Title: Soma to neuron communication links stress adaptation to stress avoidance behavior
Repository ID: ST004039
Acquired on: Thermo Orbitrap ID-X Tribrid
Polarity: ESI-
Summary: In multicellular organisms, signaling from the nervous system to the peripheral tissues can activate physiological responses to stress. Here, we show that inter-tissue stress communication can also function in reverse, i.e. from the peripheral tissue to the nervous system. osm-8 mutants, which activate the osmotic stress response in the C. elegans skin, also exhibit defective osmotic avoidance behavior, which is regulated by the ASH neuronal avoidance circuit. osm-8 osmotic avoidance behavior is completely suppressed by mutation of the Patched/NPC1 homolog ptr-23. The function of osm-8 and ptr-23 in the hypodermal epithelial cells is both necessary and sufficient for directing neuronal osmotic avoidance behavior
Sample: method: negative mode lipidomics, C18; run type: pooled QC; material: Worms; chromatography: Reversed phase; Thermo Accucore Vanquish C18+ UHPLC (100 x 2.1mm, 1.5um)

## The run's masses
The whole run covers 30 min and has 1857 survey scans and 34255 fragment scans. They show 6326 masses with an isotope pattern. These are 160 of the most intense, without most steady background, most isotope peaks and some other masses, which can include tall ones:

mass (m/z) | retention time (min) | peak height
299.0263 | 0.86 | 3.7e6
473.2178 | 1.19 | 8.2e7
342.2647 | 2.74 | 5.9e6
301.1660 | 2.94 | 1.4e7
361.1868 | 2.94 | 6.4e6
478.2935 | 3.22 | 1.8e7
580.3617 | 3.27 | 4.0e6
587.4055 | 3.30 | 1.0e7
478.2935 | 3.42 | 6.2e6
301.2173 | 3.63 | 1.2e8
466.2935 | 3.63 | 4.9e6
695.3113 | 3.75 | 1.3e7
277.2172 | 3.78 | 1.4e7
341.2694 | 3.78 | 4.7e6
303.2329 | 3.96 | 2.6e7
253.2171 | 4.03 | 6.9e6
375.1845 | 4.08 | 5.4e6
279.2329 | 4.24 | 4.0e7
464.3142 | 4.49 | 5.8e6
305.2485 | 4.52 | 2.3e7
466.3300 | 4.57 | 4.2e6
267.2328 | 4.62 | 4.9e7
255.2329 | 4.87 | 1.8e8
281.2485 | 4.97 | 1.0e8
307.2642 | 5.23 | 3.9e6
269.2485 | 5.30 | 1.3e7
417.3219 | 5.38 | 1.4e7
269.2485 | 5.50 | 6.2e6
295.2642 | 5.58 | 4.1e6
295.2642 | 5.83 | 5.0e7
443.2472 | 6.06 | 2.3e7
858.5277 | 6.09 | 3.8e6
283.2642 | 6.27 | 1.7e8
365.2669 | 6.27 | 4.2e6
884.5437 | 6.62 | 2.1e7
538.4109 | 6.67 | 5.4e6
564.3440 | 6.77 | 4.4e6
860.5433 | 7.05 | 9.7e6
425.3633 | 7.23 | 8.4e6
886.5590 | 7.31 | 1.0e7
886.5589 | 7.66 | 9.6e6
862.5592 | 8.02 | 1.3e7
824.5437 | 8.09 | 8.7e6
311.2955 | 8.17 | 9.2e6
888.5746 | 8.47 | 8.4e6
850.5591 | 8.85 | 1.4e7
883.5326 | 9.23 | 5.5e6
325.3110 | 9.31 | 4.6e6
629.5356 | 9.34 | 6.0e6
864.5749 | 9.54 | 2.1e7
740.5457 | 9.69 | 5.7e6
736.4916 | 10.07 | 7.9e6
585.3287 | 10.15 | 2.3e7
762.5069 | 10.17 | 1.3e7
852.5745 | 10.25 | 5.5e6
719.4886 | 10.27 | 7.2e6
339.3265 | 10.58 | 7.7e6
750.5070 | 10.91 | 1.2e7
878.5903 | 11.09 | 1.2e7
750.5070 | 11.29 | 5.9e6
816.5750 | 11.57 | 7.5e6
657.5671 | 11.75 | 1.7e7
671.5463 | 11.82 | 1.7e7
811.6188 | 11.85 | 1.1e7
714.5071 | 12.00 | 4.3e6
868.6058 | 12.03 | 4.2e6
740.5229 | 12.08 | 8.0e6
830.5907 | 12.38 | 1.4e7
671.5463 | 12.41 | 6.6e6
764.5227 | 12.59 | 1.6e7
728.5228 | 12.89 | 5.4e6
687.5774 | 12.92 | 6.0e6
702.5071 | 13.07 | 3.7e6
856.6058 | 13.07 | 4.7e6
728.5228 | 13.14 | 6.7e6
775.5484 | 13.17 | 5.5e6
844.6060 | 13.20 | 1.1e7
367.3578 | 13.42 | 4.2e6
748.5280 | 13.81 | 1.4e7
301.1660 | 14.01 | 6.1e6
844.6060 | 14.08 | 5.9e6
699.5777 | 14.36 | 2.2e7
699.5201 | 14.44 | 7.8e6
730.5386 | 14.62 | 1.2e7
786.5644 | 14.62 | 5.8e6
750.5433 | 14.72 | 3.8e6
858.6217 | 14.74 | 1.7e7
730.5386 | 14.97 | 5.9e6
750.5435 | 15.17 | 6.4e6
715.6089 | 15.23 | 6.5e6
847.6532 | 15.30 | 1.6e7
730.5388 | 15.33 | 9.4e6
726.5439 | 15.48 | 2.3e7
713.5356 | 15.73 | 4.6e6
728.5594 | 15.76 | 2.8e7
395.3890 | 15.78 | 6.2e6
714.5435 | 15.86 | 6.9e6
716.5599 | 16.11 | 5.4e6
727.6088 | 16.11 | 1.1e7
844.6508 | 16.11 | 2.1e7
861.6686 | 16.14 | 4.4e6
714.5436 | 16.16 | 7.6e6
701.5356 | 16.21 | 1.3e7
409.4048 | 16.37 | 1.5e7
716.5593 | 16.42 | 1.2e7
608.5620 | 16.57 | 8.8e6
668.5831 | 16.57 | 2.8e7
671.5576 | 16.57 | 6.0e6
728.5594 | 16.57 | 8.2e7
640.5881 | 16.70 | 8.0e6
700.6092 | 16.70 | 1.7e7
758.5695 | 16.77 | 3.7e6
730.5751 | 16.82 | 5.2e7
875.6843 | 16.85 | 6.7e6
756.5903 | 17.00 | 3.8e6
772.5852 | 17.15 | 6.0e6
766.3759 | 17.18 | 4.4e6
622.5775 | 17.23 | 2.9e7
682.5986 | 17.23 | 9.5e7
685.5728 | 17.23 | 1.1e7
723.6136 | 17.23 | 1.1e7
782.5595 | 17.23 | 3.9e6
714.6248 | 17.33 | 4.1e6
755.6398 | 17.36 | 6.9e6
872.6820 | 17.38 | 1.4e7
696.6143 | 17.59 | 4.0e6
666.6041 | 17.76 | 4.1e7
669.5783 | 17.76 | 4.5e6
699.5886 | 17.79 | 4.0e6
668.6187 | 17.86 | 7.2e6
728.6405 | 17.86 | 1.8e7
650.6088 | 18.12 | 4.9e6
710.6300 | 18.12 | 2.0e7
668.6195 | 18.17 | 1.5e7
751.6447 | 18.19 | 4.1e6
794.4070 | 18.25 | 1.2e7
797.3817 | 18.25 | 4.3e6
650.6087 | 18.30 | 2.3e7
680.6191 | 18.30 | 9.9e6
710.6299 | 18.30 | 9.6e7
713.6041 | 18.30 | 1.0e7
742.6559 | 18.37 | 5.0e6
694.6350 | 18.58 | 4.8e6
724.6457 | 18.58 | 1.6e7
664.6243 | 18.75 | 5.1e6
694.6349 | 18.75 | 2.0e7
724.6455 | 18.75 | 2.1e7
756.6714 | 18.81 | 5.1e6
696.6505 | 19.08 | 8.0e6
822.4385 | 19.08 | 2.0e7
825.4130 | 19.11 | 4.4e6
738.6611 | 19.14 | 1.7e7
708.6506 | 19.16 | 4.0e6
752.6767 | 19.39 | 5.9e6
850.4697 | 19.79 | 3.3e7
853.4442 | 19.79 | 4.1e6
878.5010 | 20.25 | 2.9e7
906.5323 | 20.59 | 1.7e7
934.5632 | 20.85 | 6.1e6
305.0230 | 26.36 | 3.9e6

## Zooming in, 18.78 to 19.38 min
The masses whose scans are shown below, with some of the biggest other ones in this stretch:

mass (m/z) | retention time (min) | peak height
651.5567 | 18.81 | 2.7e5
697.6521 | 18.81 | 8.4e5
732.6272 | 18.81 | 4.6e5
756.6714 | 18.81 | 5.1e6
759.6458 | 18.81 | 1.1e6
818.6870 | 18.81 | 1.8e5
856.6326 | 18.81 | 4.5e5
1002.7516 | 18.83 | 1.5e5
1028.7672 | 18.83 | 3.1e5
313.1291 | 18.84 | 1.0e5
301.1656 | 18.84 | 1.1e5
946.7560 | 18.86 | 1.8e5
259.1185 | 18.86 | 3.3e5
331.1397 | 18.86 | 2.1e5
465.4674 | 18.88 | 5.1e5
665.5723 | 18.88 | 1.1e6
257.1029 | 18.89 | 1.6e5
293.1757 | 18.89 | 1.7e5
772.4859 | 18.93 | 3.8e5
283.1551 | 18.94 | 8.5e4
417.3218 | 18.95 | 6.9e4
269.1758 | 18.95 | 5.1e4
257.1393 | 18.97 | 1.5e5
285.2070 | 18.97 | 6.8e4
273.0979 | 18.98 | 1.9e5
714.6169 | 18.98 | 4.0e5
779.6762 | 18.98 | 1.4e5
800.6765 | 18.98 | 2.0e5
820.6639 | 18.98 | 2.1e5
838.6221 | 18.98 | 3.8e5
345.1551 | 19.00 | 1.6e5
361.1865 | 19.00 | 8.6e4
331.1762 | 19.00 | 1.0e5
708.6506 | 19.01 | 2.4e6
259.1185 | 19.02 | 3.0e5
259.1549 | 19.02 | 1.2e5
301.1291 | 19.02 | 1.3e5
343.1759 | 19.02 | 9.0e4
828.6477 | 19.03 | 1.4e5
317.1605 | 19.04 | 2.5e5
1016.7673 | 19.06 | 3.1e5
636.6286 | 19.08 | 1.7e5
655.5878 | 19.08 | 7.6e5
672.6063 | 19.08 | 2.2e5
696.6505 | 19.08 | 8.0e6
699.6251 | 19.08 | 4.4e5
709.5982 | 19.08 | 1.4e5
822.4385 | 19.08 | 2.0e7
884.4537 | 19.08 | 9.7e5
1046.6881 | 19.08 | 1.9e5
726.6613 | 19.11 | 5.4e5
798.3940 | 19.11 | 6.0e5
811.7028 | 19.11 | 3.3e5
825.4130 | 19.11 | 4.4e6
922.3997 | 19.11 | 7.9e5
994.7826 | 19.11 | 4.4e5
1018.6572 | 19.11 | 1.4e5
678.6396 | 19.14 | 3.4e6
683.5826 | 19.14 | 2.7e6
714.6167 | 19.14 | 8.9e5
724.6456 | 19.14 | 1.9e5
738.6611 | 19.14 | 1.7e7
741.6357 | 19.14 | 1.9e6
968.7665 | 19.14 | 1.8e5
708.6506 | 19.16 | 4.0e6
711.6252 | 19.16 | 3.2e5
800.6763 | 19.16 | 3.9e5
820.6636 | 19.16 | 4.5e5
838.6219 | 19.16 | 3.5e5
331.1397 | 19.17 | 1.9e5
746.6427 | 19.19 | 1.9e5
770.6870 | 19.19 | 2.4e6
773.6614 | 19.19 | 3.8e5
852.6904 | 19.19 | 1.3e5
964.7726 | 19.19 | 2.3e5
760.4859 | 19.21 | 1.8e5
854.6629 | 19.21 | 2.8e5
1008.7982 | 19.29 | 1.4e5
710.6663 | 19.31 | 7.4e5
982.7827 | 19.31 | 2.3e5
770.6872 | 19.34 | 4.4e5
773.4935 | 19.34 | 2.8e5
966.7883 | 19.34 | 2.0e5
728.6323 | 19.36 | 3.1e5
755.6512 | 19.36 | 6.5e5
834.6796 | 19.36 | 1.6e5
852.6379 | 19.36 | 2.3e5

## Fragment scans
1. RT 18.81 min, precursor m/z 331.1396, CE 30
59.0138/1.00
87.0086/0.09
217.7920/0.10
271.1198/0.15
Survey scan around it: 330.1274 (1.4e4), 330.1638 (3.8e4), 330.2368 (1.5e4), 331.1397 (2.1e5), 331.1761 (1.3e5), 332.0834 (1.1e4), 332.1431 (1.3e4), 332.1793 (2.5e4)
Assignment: Ion formula C15H23O8-; adduct and structure open. (p = 0.99).
Annotated peaks:
- 87.0086 C3H3O3-
- 59.0138 C2H3O2-

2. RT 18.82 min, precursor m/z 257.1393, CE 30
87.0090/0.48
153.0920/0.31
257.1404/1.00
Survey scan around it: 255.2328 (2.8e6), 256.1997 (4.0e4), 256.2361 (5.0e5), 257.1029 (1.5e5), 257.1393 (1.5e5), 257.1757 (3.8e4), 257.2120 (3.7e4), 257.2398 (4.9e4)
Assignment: Ion formula C13H21O5-; adduct and structure open. (p = 0.95).
Annotated peaks:
- 257.1404 C13H21O5- (precursor)
- 153.0920 C9H13O2-
- 87.0090 C3H3O3-

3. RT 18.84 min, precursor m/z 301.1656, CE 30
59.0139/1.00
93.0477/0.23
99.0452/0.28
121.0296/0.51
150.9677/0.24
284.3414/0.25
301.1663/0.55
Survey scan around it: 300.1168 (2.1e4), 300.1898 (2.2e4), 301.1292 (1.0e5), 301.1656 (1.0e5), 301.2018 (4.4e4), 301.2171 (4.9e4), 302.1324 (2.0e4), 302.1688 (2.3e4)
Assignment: Ion formula C15H25O6-; adduct and structure open. (p = 0.99).
Annotated peaks:
- 301.1663 C15H25O6- (precursor)
- 121.0296 C7H5O2-
- 99.0452 C5H7O2-
- 59.0139 C2H3O2-

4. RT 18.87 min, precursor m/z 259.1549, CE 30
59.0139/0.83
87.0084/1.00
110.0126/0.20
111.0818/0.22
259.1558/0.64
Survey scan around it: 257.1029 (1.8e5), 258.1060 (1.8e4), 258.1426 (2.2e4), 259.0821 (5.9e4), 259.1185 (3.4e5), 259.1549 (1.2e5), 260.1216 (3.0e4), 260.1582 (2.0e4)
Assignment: Ion formula C13H23O5-; adduct and structure open. (p = 0.99).
Annotated peaks:
- 259.1558 C13H23O5- (precursor)
- 111.0818 C7H11O-
- 87.0084 C3H3O3-
- 59.0139 C2H3O2-

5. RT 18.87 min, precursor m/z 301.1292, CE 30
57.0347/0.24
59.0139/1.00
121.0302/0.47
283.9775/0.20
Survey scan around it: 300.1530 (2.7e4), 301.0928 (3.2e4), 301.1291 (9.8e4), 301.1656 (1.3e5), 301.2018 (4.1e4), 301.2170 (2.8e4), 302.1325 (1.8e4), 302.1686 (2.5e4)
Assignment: Ion formula C14H21O7-; adduct and structure open. (p = 0.96).
Annotated peaks:
- 121.0302 C7H5O2-
- 59.0139 C2H3O2-
- 57.0347 C3H5O-

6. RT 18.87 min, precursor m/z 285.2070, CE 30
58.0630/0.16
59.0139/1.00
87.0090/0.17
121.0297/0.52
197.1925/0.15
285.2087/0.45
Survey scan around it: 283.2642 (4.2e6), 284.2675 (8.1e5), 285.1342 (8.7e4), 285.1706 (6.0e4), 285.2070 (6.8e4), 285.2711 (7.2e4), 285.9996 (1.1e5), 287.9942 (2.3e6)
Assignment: Ion formula C16H29O4-; adduct and structure open. (p = 0.94).
Annotated peaks:
- 285.2087 C16H29O4- (precursor)
- 121.0297 C7H5O2-
- 87.0090 C3H3O3-
- 59.0139 C2H3O2-

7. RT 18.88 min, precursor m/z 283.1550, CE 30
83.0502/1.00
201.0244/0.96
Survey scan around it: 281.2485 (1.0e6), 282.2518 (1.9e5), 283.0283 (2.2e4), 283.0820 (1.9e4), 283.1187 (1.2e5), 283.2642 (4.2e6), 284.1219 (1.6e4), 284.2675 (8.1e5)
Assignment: Ion formula C15H23O5-; adduct and structure open. This ion alone may not settle the call. (p = 0.91).
Annotated peaks:
- 83.0502 C5H7O-

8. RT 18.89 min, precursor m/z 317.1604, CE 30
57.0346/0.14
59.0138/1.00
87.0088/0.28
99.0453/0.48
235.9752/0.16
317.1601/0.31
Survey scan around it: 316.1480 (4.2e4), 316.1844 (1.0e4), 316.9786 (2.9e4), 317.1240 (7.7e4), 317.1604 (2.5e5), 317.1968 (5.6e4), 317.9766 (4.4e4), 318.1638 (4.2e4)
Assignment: Best ion formula, uncertain: C15H25O7-. (p = 0.84).
Annotated peaks:
- 317.1601 C15H25O7- (precursor)
- 99.0453 C5H7O2-
- 87.0088 C3H3O3-
- 59.0138 C2H3O2-
- 57.0346 C3H5O-

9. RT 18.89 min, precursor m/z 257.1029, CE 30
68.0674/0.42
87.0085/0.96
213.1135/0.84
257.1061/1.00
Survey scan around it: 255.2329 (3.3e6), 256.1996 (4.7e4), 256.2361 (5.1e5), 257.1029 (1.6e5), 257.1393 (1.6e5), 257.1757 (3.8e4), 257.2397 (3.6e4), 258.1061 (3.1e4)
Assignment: Ion formula C12H17O6-; adduct and structure open. (p = 0.92).
Annotated peaks:
- 213.1135 C11H17O4-
- 87.0085 C3H3O3-

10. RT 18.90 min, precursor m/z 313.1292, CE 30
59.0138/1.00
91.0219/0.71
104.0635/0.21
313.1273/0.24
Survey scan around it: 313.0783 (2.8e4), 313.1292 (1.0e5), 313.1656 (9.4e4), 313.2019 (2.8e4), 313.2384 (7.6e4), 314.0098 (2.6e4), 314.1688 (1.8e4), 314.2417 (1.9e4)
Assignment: Ion formula C15H21O7-; adduct and structure open. This ion alone may not settle the call. (p = 0.97).
Annotated peaks:
- 313.1273 C15H21O7- (precursor)
- 104.0635 C8H8-•
- 59.0138 C2H3O2-

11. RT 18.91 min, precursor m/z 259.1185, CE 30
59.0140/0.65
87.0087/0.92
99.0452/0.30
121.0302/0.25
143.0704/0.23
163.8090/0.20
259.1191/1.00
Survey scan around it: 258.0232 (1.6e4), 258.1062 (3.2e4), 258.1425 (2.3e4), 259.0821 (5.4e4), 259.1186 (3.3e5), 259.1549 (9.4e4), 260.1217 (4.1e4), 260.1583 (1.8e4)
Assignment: Ion formula C12H19O6-; adduct and structure open. (p = 1.00).
Annotated peaks:
- 259.1191 C12H19O6- (precursor)
- 143.0704 C7H11O3-
- 121.0302 C7H5O2-
- 99.0452 C5H7O2-
- 87.0087 C3H3O3-
- 59.0140 C2H3O2-

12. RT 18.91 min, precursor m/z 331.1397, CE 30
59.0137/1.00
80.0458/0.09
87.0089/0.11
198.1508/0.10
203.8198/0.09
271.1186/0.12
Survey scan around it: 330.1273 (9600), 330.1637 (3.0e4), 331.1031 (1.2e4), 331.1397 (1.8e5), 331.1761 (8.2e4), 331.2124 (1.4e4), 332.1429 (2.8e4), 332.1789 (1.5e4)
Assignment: Ion formula C15H23O8-; adduct and structure open. (p = 0.99).
Annotated peaks:
- 271.1186 C13H19O6-
- 87.0089 C3H3O3-
- 59.0137 C2H3O2-

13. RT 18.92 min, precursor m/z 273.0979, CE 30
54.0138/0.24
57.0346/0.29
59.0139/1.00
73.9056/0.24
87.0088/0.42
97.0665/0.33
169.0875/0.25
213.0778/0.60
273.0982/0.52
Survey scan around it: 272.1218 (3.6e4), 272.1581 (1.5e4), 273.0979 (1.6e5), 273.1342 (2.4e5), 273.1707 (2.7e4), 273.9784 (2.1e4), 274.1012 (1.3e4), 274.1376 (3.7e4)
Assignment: Ion formula C12H17O7-; adduct and structure open. (p = 0.99).
Annotated peaks:
- 273.0982 C12H17O7- (precursor)
- 169.0875 C9H13O3-
- 97.0665 C6H9O-
- 87.0088 C3H3O3-
- 59.0139 C2H3O2-
- 57.0346 C3H5O-

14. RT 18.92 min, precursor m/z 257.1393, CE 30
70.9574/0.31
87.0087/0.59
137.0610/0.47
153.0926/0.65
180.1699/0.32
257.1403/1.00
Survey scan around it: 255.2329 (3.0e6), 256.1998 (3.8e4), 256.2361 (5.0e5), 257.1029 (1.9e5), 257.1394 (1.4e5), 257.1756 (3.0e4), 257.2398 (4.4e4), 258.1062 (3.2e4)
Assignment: Ion formula C13H21O5-; adduct and structure open. (p = 0.93).
Annotated peaks:
- 257.1403 C13H21O5- (precursor)
- 153.0926 C9H13O2-
- 137.0610 C8H9O2-
- 87.0087 C3H3O3-

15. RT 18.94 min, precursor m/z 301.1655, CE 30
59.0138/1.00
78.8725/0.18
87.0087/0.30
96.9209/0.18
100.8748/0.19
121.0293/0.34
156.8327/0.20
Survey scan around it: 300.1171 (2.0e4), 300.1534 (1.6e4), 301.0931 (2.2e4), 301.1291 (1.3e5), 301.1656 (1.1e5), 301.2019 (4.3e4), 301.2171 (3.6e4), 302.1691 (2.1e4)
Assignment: Ion formula C15H25O6-; adduct and structure open. (p = 0.99).
Annotated peaks:
- 121.0293 C7H5O2-
- 87.0087 C3H3O3-
- 59.0138 C2H3O2-

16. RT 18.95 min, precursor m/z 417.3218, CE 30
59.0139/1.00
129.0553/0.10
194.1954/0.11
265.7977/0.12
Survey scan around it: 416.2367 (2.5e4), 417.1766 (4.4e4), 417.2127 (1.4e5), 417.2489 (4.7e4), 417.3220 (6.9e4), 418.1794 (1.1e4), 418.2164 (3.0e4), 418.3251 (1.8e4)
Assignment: Ion formula C23H45O6-; adduct and structure open. (p = 0.97).
Annotated peaks:
- 129.0553 C6H9O3-
- 59.0139 C2H3O2-

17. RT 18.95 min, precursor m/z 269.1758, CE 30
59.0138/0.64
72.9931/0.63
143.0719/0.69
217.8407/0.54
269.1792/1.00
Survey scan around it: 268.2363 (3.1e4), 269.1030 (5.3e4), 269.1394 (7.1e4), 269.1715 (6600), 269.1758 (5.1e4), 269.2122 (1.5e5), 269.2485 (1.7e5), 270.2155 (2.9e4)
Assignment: Ion formula C15H25O4-; adduct and structure open. (p = 0.92).
Annotated peaks:
- 143.0719 C7H11O3-
- 72.9931 C2HO3-
- 59.0138 C2H3O2-

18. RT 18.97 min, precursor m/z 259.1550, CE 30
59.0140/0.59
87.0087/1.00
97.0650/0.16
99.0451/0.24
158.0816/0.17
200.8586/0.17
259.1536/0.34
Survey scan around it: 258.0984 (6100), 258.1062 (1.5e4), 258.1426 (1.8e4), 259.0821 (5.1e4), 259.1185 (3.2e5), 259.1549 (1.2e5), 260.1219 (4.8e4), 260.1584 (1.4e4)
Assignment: Ion formula C13H23O5-; adduct and structure open. (p = 1.00).
Annotated peaks:
- 259.1536 C13H23O5- (precursor)
- 99.0451 C5H7O2-
- 97.0650 C6H9O-
- 87.0087 C3H3O3-
- 59.0140 C2H3O2-

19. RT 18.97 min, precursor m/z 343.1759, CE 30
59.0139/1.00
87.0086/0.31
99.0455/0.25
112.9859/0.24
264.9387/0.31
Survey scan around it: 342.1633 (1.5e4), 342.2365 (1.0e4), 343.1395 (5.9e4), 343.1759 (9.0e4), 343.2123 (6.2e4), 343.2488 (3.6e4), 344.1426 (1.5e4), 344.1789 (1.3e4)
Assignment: Ion formula C17H27O7-; adduct and structure open. (p = 0.92).
Annotated peaks:
- 99.0455 C5H7O2-
- 87.0086 C3H3O3-
- 59.0139 C2H3O2-

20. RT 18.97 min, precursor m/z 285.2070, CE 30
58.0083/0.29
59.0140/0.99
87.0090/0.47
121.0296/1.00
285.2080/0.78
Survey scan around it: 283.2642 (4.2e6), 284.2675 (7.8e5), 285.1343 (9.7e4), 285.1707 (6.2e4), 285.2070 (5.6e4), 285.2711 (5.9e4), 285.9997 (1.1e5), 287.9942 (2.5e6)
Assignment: Ion formula C16H29O4-; adduct and structure open. (p = 0.91).
Annotated peaks:
- 285.2080 C16H29O4- (precursor)
- 121.0296 C7H5O2-
- 87.0090 C3H3O3-
- 59.0140 C2H3O2-

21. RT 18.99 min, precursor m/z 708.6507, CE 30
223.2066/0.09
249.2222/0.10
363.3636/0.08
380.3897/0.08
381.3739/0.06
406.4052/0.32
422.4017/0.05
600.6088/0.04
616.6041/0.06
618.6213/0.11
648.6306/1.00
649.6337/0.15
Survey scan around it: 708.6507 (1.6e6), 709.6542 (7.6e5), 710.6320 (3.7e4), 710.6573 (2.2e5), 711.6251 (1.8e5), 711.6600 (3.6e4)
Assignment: Ion C44H86NO5-, likely [M+CH3COO]- of C42H83NO3; structure open. (p = 0.99).
Annotated peaks:
- 648.6306 C42H82NO3-
- 616.6041 C41H78NO2-
- 406.4052 C27H52NO-
- 381.3739 C25H49O2-
- 380.3897 C25H50NO-
- 363.3636 C25H47O-
- 249.2222 C17H29O-
- 223.2066 C15H27O-

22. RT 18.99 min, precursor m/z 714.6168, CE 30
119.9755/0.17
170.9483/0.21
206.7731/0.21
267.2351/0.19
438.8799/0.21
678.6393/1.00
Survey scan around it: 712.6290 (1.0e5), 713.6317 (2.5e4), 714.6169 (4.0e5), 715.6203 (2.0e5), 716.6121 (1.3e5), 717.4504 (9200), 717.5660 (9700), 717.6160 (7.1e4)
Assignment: Ion formula C43H85ClNO4-; adduct and structure open. This ion alone may not settle the call. (p = 0.98).
Annotated peaks:
- 678.6393 C43H84NO4-

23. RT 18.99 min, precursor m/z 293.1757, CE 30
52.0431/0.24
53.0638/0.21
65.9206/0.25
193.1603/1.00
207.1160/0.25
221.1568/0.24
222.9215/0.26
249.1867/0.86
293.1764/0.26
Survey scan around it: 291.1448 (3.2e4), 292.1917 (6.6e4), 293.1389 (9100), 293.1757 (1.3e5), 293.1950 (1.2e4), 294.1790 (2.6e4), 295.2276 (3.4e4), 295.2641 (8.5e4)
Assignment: Ion formula C17H25O4-; adduct and structure open. (p = 0.91).
Annotated peaks:
- 293.1764 C17H25O4- (precursor)
- 249.1867 C16H25O2-
- 193.1603 C13H21O-
Candidates for C17H26O4 [M-H]-, with the chance of each:
- Dendocarbin K, CCOC1OC(=O)C2=C1C1(C)CCCC(C)(C)C1CC2O (10%)
- Dendocarbin I, CCOC1OC(=O)C2=C1C(O)CC1C(C)(C)CCCC21C (4%)
- none of these (86%)

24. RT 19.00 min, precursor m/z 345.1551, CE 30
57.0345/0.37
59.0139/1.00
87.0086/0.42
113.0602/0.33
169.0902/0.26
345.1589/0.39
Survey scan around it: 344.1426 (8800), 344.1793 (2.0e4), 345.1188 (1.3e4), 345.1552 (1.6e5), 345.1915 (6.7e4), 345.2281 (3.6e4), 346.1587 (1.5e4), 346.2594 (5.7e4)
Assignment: Ion formula C16H25O8-; adduct and structure open. (p = 0.97).
Annotated peaks:
- 345.1589 C16H25O8- (precursor)
- 113.0602 C6H9O2-
- 87.0086 C3H3O3-
- 59.0139 C2H3O2-
- 57.0345 C3H5O-

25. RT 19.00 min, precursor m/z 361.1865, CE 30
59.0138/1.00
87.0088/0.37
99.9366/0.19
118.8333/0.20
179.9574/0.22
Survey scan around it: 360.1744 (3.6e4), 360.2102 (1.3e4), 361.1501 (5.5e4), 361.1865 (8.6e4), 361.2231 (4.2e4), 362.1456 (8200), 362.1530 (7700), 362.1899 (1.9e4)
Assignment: Ion formula C17H29O8-; adduct and structure open. (p = 0.92).
Annotated peaks:
- 87.0088 C3H3O3-
- 59.0138 C2H3O2-

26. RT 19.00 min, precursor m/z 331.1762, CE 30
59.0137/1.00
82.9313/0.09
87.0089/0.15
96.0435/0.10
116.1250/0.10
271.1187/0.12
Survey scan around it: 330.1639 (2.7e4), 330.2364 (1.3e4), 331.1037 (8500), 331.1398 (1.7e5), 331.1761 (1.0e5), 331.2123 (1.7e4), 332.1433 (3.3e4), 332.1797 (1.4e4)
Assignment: Ion formula C16H27O7-; adduct and structure open. (p = 0.98).
Annotated peaks:
- 271.1187 C13H19O6-
- 87.0089 C3H3O3-
- 59.0137 C2H3O2-

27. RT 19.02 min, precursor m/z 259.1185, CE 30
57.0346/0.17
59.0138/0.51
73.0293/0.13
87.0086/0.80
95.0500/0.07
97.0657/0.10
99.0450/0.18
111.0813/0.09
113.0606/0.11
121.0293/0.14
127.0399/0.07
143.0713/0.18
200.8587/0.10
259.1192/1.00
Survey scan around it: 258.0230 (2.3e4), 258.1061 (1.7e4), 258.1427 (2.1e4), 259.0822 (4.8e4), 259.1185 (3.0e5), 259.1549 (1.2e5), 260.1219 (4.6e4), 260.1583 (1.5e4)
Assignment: Ion formula C12H19O6-; adduct and structure open. (p = 0.99).
Annotated peaks:
- 259.1192 C12H19O6- (precursor)
- 143.0713 C7H11O3-
- 127.0399 C6H7O3-
- 121.0293 C7H5O2-
- 113.0606 C6H9O2-
- 111.0813 C7H11O-
- 99.0450 C5H7O2-
- 97.0657 C6H9O-
- 95.0500 C6H7O-
- 87.0086 C3H3O3-
- 73.0293 C3H5O2-
- 59.0138 C2H3O2-
- 57.0346 C3H5O-

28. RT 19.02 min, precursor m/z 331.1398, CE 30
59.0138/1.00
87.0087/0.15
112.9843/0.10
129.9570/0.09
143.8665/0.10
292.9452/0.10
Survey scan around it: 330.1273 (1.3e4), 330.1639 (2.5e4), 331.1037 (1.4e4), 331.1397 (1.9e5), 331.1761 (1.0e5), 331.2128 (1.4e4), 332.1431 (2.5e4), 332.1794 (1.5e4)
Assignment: Ion formula C15H23O8-; adduct and structure open. (p = 0.99).
Annotated peaks:
- 87.0087 C3H3O3-
- 59.0138 C2H3O2-

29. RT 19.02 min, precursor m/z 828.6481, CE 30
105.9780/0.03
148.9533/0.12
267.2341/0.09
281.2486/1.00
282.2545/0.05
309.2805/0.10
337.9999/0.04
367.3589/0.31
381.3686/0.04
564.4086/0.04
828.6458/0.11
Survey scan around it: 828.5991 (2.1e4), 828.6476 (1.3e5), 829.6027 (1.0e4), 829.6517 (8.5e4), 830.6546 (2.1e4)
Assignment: Ion C47H91NO8P-, likely [M-H]- of C47H92NO8P; structure open. (p = 0.97).
Annotated peaks:
- 828.6458 C47H91NO8P- (precursor)
- 367.3589 C24H47O2-
- 309.2805 C20H37O2-
- 281.2486 C18H33O2-

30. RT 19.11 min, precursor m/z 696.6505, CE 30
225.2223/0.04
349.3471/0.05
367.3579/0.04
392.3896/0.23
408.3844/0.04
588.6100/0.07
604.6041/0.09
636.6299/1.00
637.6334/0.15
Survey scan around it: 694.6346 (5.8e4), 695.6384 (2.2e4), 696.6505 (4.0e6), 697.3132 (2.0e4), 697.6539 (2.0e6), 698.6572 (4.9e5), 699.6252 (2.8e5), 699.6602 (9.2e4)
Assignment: Ion formula C43H86NO5-; adduct and structure open. (p = 1.00).
Annotated peaks:
- 636.6299 C41H82NO3-
- 604.6041 C40H78NO2-
- 588.6100 C40H78NO-
- 408.3844 C26H50NO2-
- 392.3896 C26H50NO-
- 349.3471 C24H45O-

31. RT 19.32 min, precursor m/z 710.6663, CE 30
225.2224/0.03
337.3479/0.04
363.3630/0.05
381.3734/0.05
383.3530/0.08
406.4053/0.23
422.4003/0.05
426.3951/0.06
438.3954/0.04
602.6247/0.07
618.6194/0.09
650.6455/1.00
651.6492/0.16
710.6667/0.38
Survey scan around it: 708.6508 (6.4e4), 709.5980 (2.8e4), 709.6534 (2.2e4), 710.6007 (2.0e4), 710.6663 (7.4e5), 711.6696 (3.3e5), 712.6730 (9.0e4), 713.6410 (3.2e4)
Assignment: Ion formula C44H88NO5-; adduct and structure open. (p = 1.00).
Annotated peaks:
- 710.6667 C44H88NO5- (precursor)
- 650.6455 C42H84NO3-
- 618.6194 C41H80NO2-
- 602.6247 C41H80NO-
- 438.3954 C27H52NO3-
- 426.3951 C26H52NO3-
- 422.4003 C27H52NO2-
- 406.4053 C27H52NO-
- 383.3530 C24H47O3-
- 381.3734 C25H49O2-
- 363.3630 C25H47O-

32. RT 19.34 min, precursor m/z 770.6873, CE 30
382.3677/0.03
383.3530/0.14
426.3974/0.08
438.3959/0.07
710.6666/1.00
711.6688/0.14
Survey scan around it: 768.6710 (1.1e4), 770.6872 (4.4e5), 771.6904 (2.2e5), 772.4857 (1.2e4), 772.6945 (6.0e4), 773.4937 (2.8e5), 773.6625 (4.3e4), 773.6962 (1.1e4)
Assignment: Lipid Cer 44:0;O4 (C44H89NO5, [M+CH3COO]-); chains and positions are not fixed. (p = 1.00).
Annotated peaks:
- 710.6666 C44H88NO5-
- 438.3959 C27H52NO3-
- 383.3530 C24H47O3-

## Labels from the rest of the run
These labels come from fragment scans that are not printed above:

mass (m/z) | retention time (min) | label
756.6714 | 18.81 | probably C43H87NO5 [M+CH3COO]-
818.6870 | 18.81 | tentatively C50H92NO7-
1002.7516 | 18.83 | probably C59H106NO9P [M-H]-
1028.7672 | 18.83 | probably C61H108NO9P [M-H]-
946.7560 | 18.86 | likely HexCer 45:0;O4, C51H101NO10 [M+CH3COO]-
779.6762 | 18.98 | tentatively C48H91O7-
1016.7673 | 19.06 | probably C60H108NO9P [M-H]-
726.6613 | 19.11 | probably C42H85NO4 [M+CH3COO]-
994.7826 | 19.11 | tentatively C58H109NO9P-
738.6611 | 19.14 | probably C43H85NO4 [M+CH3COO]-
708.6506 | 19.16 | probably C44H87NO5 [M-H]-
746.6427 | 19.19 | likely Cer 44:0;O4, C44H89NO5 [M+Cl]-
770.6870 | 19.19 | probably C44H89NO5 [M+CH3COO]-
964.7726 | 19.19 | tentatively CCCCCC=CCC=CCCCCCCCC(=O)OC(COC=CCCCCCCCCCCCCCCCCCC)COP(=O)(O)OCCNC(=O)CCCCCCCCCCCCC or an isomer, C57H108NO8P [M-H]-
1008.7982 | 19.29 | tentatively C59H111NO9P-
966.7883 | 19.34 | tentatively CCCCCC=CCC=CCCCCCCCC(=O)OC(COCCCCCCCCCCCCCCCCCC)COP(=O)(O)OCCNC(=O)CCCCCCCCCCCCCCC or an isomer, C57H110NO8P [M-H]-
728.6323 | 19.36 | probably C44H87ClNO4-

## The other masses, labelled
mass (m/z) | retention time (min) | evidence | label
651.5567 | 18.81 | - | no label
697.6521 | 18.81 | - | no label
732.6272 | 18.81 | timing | probably [M+Cl]- of the molecule that gives 756.6714 (C43H87NO5)
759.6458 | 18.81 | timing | probably [M+NO3]- of the molecule that gives 756.6714 (C43H87NO5)
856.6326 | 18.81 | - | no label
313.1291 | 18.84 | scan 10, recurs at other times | probably C15H21O7- (perhaps background, or a peak's tail)
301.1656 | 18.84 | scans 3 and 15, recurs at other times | C15H25O6- (perhaps background, or a peak's tail)
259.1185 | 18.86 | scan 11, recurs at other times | C12H19O6- (perhaps background, or a peak's tail)
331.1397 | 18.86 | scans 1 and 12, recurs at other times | C15H23O8- (perhaps background, or a peak's tail)
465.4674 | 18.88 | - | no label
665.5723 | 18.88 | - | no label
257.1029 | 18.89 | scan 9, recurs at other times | C12H17O6- (perhaps background, or a peak's tail)
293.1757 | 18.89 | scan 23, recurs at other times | C17H25O4- (perhaps background, or a peak's tail)
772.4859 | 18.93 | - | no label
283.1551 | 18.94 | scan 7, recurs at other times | probably C15H23O5- (perhaps background, or a peak's tail)
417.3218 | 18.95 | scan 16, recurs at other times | C23H45O6- (perhaps background, or a peak's tail)
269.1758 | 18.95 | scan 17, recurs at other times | C15H25O4- (perhaps background, or a peak's tail)
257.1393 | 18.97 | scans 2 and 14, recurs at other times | C13H21O5- (perhaps background, or a peak's tail)
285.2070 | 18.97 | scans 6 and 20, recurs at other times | C16H29O4- (perhaps background, or a peak's tail)
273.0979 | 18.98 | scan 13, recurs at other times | C12H17O7- (perhaps background, or a peak's tail)
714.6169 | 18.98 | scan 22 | probably C43H85ClNO4-
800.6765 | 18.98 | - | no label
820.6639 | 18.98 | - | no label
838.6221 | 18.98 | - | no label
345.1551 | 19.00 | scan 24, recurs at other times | C16H25O8- (perhaps background, or a peak's tail)
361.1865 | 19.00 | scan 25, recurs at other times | C17H29O8- (perhaps background, or a peak's tail)
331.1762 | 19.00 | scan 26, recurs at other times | C16H27O7- (perhaps background, or a peak's tail)
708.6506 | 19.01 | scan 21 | probably C42H83NO3 [M+CH3COO]-
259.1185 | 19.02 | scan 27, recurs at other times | C12H19O6- (perhaps background, or a peak's tail)
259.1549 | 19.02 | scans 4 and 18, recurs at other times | C13H23O5- (perhaps background, or a peak's tail)
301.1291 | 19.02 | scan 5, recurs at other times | C14H21O7- (perhaps background, or a peak's tail)
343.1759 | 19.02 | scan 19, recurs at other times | C17H27O7- (perhaps background, or a peak's tail)
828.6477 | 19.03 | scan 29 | probably C47H92NO8P [M-H]-
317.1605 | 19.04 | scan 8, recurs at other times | tentatively C15H25O7- (perhaps background, or a peak's tail)
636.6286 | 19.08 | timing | probably [M-H]- of the molecule that gives 696.6505 (C41H83NO3)
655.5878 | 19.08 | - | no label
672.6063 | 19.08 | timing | probably [M+Cl]- of the molecule that gives 696.6505 (C41H83NO3)
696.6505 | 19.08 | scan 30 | C43H86NO5-, which with 636.6286, 672.6063 and 699.6251 fits [M+CH3COO]- of C41H83NO3
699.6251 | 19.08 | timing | probably [M+NO3]- of the molecule that gives 696.6505 (C41H83NO3)
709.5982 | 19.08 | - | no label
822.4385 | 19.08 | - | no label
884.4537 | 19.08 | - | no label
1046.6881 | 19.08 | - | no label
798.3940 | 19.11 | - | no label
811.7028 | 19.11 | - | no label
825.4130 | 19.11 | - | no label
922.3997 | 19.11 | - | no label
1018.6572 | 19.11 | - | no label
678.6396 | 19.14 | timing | probably [M-H]- of the molecule that gives 738.6611 (C43H85NO4)
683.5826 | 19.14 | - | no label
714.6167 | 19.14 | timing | probably [M+Cl]- of the molecule that gives 738.6611 (C43H85NO4)
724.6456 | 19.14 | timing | probably [M+HCOO]- of the molecule that gives 738.6611 (C43H85NO4)
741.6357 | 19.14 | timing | probably [M+NO3]- of the molecule that gives 738.6611 (C43H85NO4)
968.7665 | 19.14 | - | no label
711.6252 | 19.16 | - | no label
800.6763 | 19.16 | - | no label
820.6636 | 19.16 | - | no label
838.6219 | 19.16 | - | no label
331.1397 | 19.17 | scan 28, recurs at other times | C15H23O8- (perhaps background, or a peak's tail)
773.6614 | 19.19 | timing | probably [M+NO3]- of the molecule that gives 746.6427 (likely Cer 44:0;O4)
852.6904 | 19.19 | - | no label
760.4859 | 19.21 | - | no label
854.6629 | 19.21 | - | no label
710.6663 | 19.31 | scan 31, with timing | probably [M-H]- of the molecule that gives 770.6872 (Cer 44:0;O4)
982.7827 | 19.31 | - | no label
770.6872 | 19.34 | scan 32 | Cer 44:0;O4, C44H89NO5 [M+CH3COO]-
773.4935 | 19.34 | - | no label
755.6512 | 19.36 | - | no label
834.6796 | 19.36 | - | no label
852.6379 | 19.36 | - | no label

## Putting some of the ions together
- At 18.81 min, 3 masses probably come from one molecule, C43H87NO5: 756.6714 [M+CH3COO]-, 732.6272 [M+Cl]- and 759.6458 [M+NO3]-.
- At 19.08 min, 4 masses probably come from one molecule, C41H83NO3: 696.6505 [M+CH3COO]-, 636.6286 [M-H]-, 672.6063 [M+Cl]- and 699.6251 [M+NO3]-.
- At 19.14 min, 5 masses probably come from one molecule, C43H85NO4: 738.6611 [M+CH3COO]-, 678.6396 [M-H]-, 724.6456 [M+HCOO]-, 714.6167 [M+Cl]- and 741.6357 [M+NO3]-.
- At 19.19 min, 2 masses probably come from one molecule, likely Cer 44:0;O4 (C44H89NO5): 746.6427 [M+Cl]- and 773.6614 [M+NO3]-.
- At 19.34 min, 2 masses probably come from one molecule, Cer 44:0;O4 (C44H89NO5): 770.6872 [M+CH3COO]- and 710.6663 [M-H]-.